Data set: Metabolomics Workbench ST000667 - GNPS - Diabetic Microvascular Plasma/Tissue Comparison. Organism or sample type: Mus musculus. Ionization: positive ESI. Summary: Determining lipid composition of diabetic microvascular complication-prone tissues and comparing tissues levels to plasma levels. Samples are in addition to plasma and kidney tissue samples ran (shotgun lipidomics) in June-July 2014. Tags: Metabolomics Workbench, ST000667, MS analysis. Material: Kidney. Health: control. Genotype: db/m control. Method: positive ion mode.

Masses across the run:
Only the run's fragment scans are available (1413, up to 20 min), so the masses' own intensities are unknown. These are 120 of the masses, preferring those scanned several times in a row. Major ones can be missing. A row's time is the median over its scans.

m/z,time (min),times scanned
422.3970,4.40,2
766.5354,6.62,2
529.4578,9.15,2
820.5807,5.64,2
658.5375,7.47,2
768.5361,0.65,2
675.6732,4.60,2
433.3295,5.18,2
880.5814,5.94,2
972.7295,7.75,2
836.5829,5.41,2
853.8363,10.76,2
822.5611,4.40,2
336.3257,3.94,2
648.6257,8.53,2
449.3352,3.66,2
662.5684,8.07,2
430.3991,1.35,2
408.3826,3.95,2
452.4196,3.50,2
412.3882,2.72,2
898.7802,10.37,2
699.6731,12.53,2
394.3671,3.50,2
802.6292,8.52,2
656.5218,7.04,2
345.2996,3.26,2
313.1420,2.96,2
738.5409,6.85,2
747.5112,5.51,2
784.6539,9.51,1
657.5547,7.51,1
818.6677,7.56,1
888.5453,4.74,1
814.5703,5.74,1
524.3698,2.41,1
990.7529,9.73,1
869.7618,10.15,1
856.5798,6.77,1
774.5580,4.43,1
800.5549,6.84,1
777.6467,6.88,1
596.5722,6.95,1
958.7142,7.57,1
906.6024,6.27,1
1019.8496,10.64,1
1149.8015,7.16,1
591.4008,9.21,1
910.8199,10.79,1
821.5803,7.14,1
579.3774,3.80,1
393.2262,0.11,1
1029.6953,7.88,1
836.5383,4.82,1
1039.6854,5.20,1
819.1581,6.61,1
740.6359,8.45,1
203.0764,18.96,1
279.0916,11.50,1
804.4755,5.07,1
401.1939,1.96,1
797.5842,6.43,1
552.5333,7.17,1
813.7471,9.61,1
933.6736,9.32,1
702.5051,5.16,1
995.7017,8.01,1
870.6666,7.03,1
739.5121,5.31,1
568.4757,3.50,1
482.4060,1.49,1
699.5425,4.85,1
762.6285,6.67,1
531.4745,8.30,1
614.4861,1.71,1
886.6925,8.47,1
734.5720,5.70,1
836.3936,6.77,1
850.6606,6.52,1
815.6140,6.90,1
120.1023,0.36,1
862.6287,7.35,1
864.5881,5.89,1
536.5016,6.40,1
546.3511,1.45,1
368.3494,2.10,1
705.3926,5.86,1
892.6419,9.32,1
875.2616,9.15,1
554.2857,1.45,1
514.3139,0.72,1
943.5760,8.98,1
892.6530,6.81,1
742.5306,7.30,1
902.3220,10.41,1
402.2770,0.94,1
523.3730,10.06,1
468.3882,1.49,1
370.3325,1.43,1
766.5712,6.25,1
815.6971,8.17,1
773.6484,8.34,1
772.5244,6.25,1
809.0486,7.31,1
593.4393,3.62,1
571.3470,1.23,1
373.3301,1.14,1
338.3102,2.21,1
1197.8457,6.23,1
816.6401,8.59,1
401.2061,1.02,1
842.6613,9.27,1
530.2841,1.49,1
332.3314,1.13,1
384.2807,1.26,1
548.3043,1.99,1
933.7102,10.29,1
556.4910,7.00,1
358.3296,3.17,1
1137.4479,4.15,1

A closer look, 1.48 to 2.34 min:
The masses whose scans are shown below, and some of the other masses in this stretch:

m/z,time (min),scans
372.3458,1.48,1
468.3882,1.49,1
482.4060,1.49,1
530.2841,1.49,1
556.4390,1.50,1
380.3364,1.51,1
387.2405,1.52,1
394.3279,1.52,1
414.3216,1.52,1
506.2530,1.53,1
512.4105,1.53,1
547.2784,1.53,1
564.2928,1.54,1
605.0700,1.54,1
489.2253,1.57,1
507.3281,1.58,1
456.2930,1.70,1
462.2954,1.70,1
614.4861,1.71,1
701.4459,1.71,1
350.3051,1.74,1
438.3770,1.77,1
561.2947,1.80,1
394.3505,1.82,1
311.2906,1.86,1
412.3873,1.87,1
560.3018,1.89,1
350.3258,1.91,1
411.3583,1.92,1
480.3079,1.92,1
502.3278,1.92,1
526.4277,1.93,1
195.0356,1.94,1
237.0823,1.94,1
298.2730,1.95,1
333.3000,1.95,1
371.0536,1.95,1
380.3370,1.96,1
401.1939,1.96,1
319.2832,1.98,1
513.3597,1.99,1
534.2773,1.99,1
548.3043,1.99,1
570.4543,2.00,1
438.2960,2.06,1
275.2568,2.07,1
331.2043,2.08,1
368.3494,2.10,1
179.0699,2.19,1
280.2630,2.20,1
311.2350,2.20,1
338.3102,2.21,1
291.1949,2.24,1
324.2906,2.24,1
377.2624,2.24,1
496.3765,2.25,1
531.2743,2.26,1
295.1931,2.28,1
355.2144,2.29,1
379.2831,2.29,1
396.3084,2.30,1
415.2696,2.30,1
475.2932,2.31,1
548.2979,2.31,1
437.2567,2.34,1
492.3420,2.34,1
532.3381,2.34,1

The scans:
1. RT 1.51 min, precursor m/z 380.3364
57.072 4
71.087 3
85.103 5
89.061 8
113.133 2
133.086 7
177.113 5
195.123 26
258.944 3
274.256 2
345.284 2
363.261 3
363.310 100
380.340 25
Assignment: [M+NH4]+ of C20H42O5; probably 3,6,9,12-Tetraoxatetracosan-1-ol, CCCCCCCCCCCCOCCOCCOCCOCCO or a near isomer. (p = 0.74). Likely class: Organooxygen compounds.
Peak assignments:
- 195.123 = C8H19O5+
- 363.310 = C20H43O5+ (NH3 lost)
- 380.340 = precursor

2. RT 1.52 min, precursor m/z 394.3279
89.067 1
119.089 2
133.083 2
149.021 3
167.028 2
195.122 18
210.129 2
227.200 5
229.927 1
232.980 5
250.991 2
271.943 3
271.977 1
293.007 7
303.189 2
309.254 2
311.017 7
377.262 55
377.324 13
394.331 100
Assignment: Tentative composition C22H45NNaO3+. Another ion of the same compound would help confirm this.

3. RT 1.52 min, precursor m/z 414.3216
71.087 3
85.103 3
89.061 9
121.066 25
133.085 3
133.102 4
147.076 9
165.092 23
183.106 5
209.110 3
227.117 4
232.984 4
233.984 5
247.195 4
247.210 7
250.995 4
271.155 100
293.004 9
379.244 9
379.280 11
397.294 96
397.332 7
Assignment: Fragments with one fitting formula: 147.076 C5H11N2O3+, 89.061 C4H9O2+. Tentative formulas, best first: C23H44NO5+, score 0.46. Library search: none.

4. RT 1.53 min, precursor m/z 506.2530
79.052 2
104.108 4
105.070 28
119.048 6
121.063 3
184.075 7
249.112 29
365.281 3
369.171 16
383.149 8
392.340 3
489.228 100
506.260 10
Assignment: Tentative composition C30H36NO6+. (p = 0.57).
Peak assignments:
- 105.070 = C8H9+
- 119.048 = C8H7O+
- 184.075 = C12H10NO+
- 249.112 = C14H17O4+
- 369.171 = C22H25O5+
- 383.149 = C22H23O6+
- 489.228 = C30H33O6+ (NH3 lost)
- 506.260 = precursor

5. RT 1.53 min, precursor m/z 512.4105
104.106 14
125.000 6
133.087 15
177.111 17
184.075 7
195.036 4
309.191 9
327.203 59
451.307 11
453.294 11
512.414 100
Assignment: Tentative composition C26H58NO8+. (p = 0.74). Likely class: Organooxygen compounds.
Peak assignments:
- 133.087 = C6H13O3+
- 327.203 = C14H31O8+
- 512.414 = precursor

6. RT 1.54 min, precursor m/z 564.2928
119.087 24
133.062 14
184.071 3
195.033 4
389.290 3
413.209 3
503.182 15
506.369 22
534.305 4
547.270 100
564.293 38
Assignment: Tentative composition C33H42NO7+. This scan alone may not settle the call. (p = 0.61).
Peak assignments:
- 547.270 = C33H39O7+ (NH3 lost)
- 564.293 = precursor

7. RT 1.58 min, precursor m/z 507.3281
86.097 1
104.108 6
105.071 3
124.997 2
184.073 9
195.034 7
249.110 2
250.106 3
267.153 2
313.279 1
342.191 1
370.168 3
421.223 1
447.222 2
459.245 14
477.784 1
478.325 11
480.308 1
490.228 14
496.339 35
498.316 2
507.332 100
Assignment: Tentative composition C27H48NaO7+. Another ion of the same compound would help confirm this.

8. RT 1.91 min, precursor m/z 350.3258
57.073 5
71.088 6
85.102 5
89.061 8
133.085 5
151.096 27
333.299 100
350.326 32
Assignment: Tentatively 2-[2-(2-tridecoxyethoxy)ethoxy]ethanol, CCCCCCCCCCCCCOCCOCCOCCO or a related isomer (C19H40O4, [M+NH4]+). (p = 0.51).
Peak assignments:
- 85.102 = C6H13+
- 151.096 = C6H15O4+
- 333.299 = C19H41O4+ (NH3 lost)
- 350.326 = precursor
Chance of each structure for C19H40O4 [M+NH4]+:
- 2-[2-(2-tridecoxyethoxy)ethoxy]ethanol, CCCCCCCCCCCCCOCCOCCOCCO, p=0.35
- 2-[2-[2-(11-methyldodecoxy)ethoxy]ethoxy]ethanol, CC(C)CCCCCCCCCCOCCOCCOCCO, p=0.05
- other, p=0.60

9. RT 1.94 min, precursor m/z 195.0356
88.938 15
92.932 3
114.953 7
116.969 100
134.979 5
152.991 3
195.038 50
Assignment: Likely inorganic or metal-containing ion. (p = 0.80)

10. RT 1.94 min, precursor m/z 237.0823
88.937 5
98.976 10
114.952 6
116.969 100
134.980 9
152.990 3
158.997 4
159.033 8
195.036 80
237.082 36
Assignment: Likely inorganic or metal-containing ion. (p = 0.93)

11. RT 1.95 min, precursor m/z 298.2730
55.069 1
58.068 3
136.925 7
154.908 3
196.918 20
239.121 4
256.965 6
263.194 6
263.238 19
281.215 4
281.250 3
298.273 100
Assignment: Composition C18H36NO2+; not identified further.

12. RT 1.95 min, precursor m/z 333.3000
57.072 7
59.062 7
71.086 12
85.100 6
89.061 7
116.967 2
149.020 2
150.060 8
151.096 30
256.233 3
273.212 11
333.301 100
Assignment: Appears at about the same time as scan 8, and together they fit one molecule, C19H40O4, as [M+NH4]+ there and [M+H]+ here. The ion is then C19H41O4+.

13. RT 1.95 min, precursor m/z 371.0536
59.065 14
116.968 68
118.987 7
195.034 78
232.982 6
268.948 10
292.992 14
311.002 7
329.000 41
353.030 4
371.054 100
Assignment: Likely metal adduct ion. (p = 0.78)

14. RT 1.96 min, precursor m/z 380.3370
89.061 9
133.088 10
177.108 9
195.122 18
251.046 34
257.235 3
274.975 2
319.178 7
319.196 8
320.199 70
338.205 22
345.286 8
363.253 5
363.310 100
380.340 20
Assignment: Tentative composition C20H46NO5+. This scan alone may not settle the call.

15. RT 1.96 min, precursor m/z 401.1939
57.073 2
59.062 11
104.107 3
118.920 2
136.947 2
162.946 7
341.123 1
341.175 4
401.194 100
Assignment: Mass differences fit C2H4O2 to 341.175. Fragments with one fitting formula: 104.107 C5H14NO+. Formula: undetermined. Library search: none.

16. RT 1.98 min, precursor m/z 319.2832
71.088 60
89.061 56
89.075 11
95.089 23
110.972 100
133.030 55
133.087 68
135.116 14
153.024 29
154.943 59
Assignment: Tentative composition C18H39O4+.

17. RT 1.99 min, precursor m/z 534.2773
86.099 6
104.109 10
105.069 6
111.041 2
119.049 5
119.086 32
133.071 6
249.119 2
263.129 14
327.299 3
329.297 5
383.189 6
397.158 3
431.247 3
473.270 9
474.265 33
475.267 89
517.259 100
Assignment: Fragments with one fitting formula: 119.086 C9H11+, 105.069 C8H9+. Formula: undetermined. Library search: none.

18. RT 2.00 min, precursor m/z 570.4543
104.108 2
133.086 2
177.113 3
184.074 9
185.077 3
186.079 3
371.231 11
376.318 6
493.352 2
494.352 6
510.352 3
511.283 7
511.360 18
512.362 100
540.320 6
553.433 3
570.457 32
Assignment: Likely formula C29H60O9 ([M+NH4]+, ion C29H64NO9+). Much of the strong signal is not assigned to this ion.

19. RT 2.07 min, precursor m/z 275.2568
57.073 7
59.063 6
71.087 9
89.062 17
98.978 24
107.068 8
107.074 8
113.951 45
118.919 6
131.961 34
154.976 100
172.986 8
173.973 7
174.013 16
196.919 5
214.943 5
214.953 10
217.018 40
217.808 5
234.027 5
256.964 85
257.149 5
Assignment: Tentative composition C16H35O3+. The call may need more than this one scan. Much of the strong signal is not assigned to this ion.

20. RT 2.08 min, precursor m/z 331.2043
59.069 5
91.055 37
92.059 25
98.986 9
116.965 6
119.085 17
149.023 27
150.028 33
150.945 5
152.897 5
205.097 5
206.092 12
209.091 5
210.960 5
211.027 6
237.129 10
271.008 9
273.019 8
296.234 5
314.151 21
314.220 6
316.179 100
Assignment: Composition C24H27O+; not identified further. Another ion of the same compound would help confirm this. Much of the strong signal is not assigned to this ion.

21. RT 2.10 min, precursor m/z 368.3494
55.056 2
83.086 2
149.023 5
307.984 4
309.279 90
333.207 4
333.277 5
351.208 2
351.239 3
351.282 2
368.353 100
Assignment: Mass differences fit C3H9N to 309.279. Tentative formulas, best first: C23H46NO2+, score 0.32. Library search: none.

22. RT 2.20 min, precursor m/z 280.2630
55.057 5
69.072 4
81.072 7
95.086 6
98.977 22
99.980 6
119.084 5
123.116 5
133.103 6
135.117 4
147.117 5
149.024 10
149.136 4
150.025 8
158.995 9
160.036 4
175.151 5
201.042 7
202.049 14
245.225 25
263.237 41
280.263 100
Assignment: Composition C18H34NO+; not identified further.

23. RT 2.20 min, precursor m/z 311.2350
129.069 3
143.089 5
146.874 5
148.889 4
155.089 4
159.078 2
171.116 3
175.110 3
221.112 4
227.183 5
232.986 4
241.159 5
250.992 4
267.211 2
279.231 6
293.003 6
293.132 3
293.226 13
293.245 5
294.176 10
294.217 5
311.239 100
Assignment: Tentative composition C22H31O+.

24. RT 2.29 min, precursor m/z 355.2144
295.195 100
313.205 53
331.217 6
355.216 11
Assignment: Mass differences fit C2H2O to 313.205, C2H4O2 to 295.195. Tentative formulas, best first: C17H31N4O2S+, score 0.09. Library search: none.

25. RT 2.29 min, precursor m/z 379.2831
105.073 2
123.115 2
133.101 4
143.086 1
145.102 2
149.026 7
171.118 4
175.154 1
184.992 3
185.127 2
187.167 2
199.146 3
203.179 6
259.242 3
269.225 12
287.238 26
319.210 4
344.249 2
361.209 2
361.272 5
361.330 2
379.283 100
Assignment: Tentative formulas, best first: C23H39O4+, score 0.91. If C23H39O4+: peaks explained: 287.238 C20H31O+, 269.225 C20H29+, 259.242 C19H31+, 203.179 C15H23+, 145.102 C11H13+, 143.086 C11H11+, 133.101 C10H13+. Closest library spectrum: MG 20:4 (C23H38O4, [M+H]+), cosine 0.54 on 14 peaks; too weak to name it.

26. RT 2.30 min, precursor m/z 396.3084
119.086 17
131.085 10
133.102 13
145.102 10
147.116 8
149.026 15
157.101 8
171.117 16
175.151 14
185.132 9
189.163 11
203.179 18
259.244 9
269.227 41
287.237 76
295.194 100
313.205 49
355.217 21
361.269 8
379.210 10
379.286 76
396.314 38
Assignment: Composition C23H42NO4+; not identified further. (p = 1.00). Likely class: Glycerolipids.
Peak assignments:
- 119.086 = C9H11+
- 133.102 = C10H13+
- 145.102 = C11H13+
- 147.116 = C11H15+
- 157.101 = C12H13+
- 171.117 = C13H15+
- 185.132 = C14H17+
- 203.179 = C15H23+
- 259.244 = C19H31+
- 269.227 = C20H29+
- 287.237 = C20H31O+
- 379.286 = C23H39O4+ (NH3 lost)
- 396.314 = precursor

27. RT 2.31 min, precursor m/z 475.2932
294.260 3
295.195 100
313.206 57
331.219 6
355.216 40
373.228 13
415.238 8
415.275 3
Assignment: Tentative formulas, best first: C30H39N2O3+, score 0.53. Top candidate: [M+H]+ of C30H38N2O3. If C30H39N2O3+: assigned product ions: 415.238 C27H31N2O2+, 373.228 C25H29N2O+, 355.216 C25H27N2+, 331.219 C23H27N2+. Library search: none.

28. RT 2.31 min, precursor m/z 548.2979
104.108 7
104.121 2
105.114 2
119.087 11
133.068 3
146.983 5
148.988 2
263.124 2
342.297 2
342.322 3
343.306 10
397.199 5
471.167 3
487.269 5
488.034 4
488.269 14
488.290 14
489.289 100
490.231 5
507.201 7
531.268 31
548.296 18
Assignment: Tentative composition C33H42NO6+. This scan alone may not settle the call. (p = 0.88).
Peak assignments:
- 397.199 = C24H29O5+
- 488.290 = C32H40O4+•
- 489.289 = C31H39NO4+•
- 548.296 = precursor

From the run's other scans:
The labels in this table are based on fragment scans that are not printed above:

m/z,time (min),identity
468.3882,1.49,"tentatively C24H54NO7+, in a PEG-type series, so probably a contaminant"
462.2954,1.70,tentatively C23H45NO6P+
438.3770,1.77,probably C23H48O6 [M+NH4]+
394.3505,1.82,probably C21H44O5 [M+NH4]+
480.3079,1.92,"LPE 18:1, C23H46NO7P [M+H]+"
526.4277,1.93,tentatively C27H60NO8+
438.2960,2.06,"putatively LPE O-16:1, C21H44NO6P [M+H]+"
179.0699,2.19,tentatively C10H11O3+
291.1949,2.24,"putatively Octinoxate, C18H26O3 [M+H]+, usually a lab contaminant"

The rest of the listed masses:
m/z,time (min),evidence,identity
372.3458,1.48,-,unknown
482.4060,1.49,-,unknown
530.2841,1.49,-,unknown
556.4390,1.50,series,"likely a PEG-type polymer or detergent, one of a series with steps of C2H4O"
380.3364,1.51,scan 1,"likely 3,6,9,12-Tetraoxatetracosan-1-ol or an isomer, C20H42O5 [M+NH4]+, usually a lab contaminant"
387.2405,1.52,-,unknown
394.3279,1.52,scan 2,tentatively C22H45NNaO3+
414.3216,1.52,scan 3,unknown
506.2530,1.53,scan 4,tentatively C30H36NO6+
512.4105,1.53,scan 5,"tentatively C26H58NO8+, in a PEG-type series, so probably a contaminant"
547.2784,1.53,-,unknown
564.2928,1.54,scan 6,tentatively C33H42NO7+
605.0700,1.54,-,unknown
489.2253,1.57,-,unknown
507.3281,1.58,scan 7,tentatively C27H48NaO7+
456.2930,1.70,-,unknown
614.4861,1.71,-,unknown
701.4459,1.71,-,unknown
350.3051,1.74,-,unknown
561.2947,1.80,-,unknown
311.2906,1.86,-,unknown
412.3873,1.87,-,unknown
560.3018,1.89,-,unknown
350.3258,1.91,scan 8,"tentatively 2-[2-(2-tridecoxyethoxy)ethoxy]ethanol or an isomer, C19H40O4 [M+NH4]+, usually a lab contaminant"
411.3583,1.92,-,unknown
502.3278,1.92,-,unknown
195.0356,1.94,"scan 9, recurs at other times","probably an inorganic or metal-containing ion (perhaps background, or a peak's tail)"
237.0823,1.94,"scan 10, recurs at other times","probably an inorganic or metal-containing ion (perhaps background, or a peak's tail)"
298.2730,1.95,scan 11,probably C18H36NO2+
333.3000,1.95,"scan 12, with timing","probably [M+H]+ of the molecule that gives 350.3258 (tentatively 2-[2-(2-tridecoxyethoxy)ethoxy]ethanol or an isomer), usually a lab contaminant"
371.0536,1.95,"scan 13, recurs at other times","probably a metal adduct ion (perhaps background, or a peak's tail)"
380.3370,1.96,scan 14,"tentatively C20H46NO5+, in a PEG-type series, so probably a contaminant"
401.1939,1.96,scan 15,unknown
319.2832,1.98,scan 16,tentatively C18H39O4+
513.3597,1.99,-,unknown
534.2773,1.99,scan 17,unknown
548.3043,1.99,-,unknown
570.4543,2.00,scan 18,probably C29H60O9 [M+NH4]+ (the spectrum may be mixed)
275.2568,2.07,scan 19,tentatively C16H35O3+ (the spectrum may be mixed)
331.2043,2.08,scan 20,probably C24H27O+ (the spectrum may be mixed)
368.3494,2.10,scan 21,unknown
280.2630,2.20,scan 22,probably C18H34NO+
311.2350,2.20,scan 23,tentatively C22H31O+
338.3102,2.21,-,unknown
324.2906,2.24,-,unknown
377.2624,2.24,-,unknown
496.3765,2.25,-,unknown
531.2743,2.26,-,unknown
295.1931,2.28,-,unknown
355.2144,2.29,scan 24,unknown
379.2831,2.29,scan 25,unknown
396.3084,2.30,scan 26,C23H42NO4+
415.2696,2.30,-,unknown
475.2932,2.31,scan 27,unknown
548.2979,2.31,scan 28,tentatively C33H42NO6+
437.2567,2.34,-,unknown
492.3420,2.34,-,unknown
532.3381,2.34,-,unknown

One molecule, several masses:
- At 1.91 min, 2 masses probably come from one molecule, tentatively 2-[2-(2-tridecoxyethoxy)ethoxy]ethanol or an isomer (C19H40O4), usually a lab contaminant: 350.3258 [M+NH4]+ and 333.3000 [M+H]+.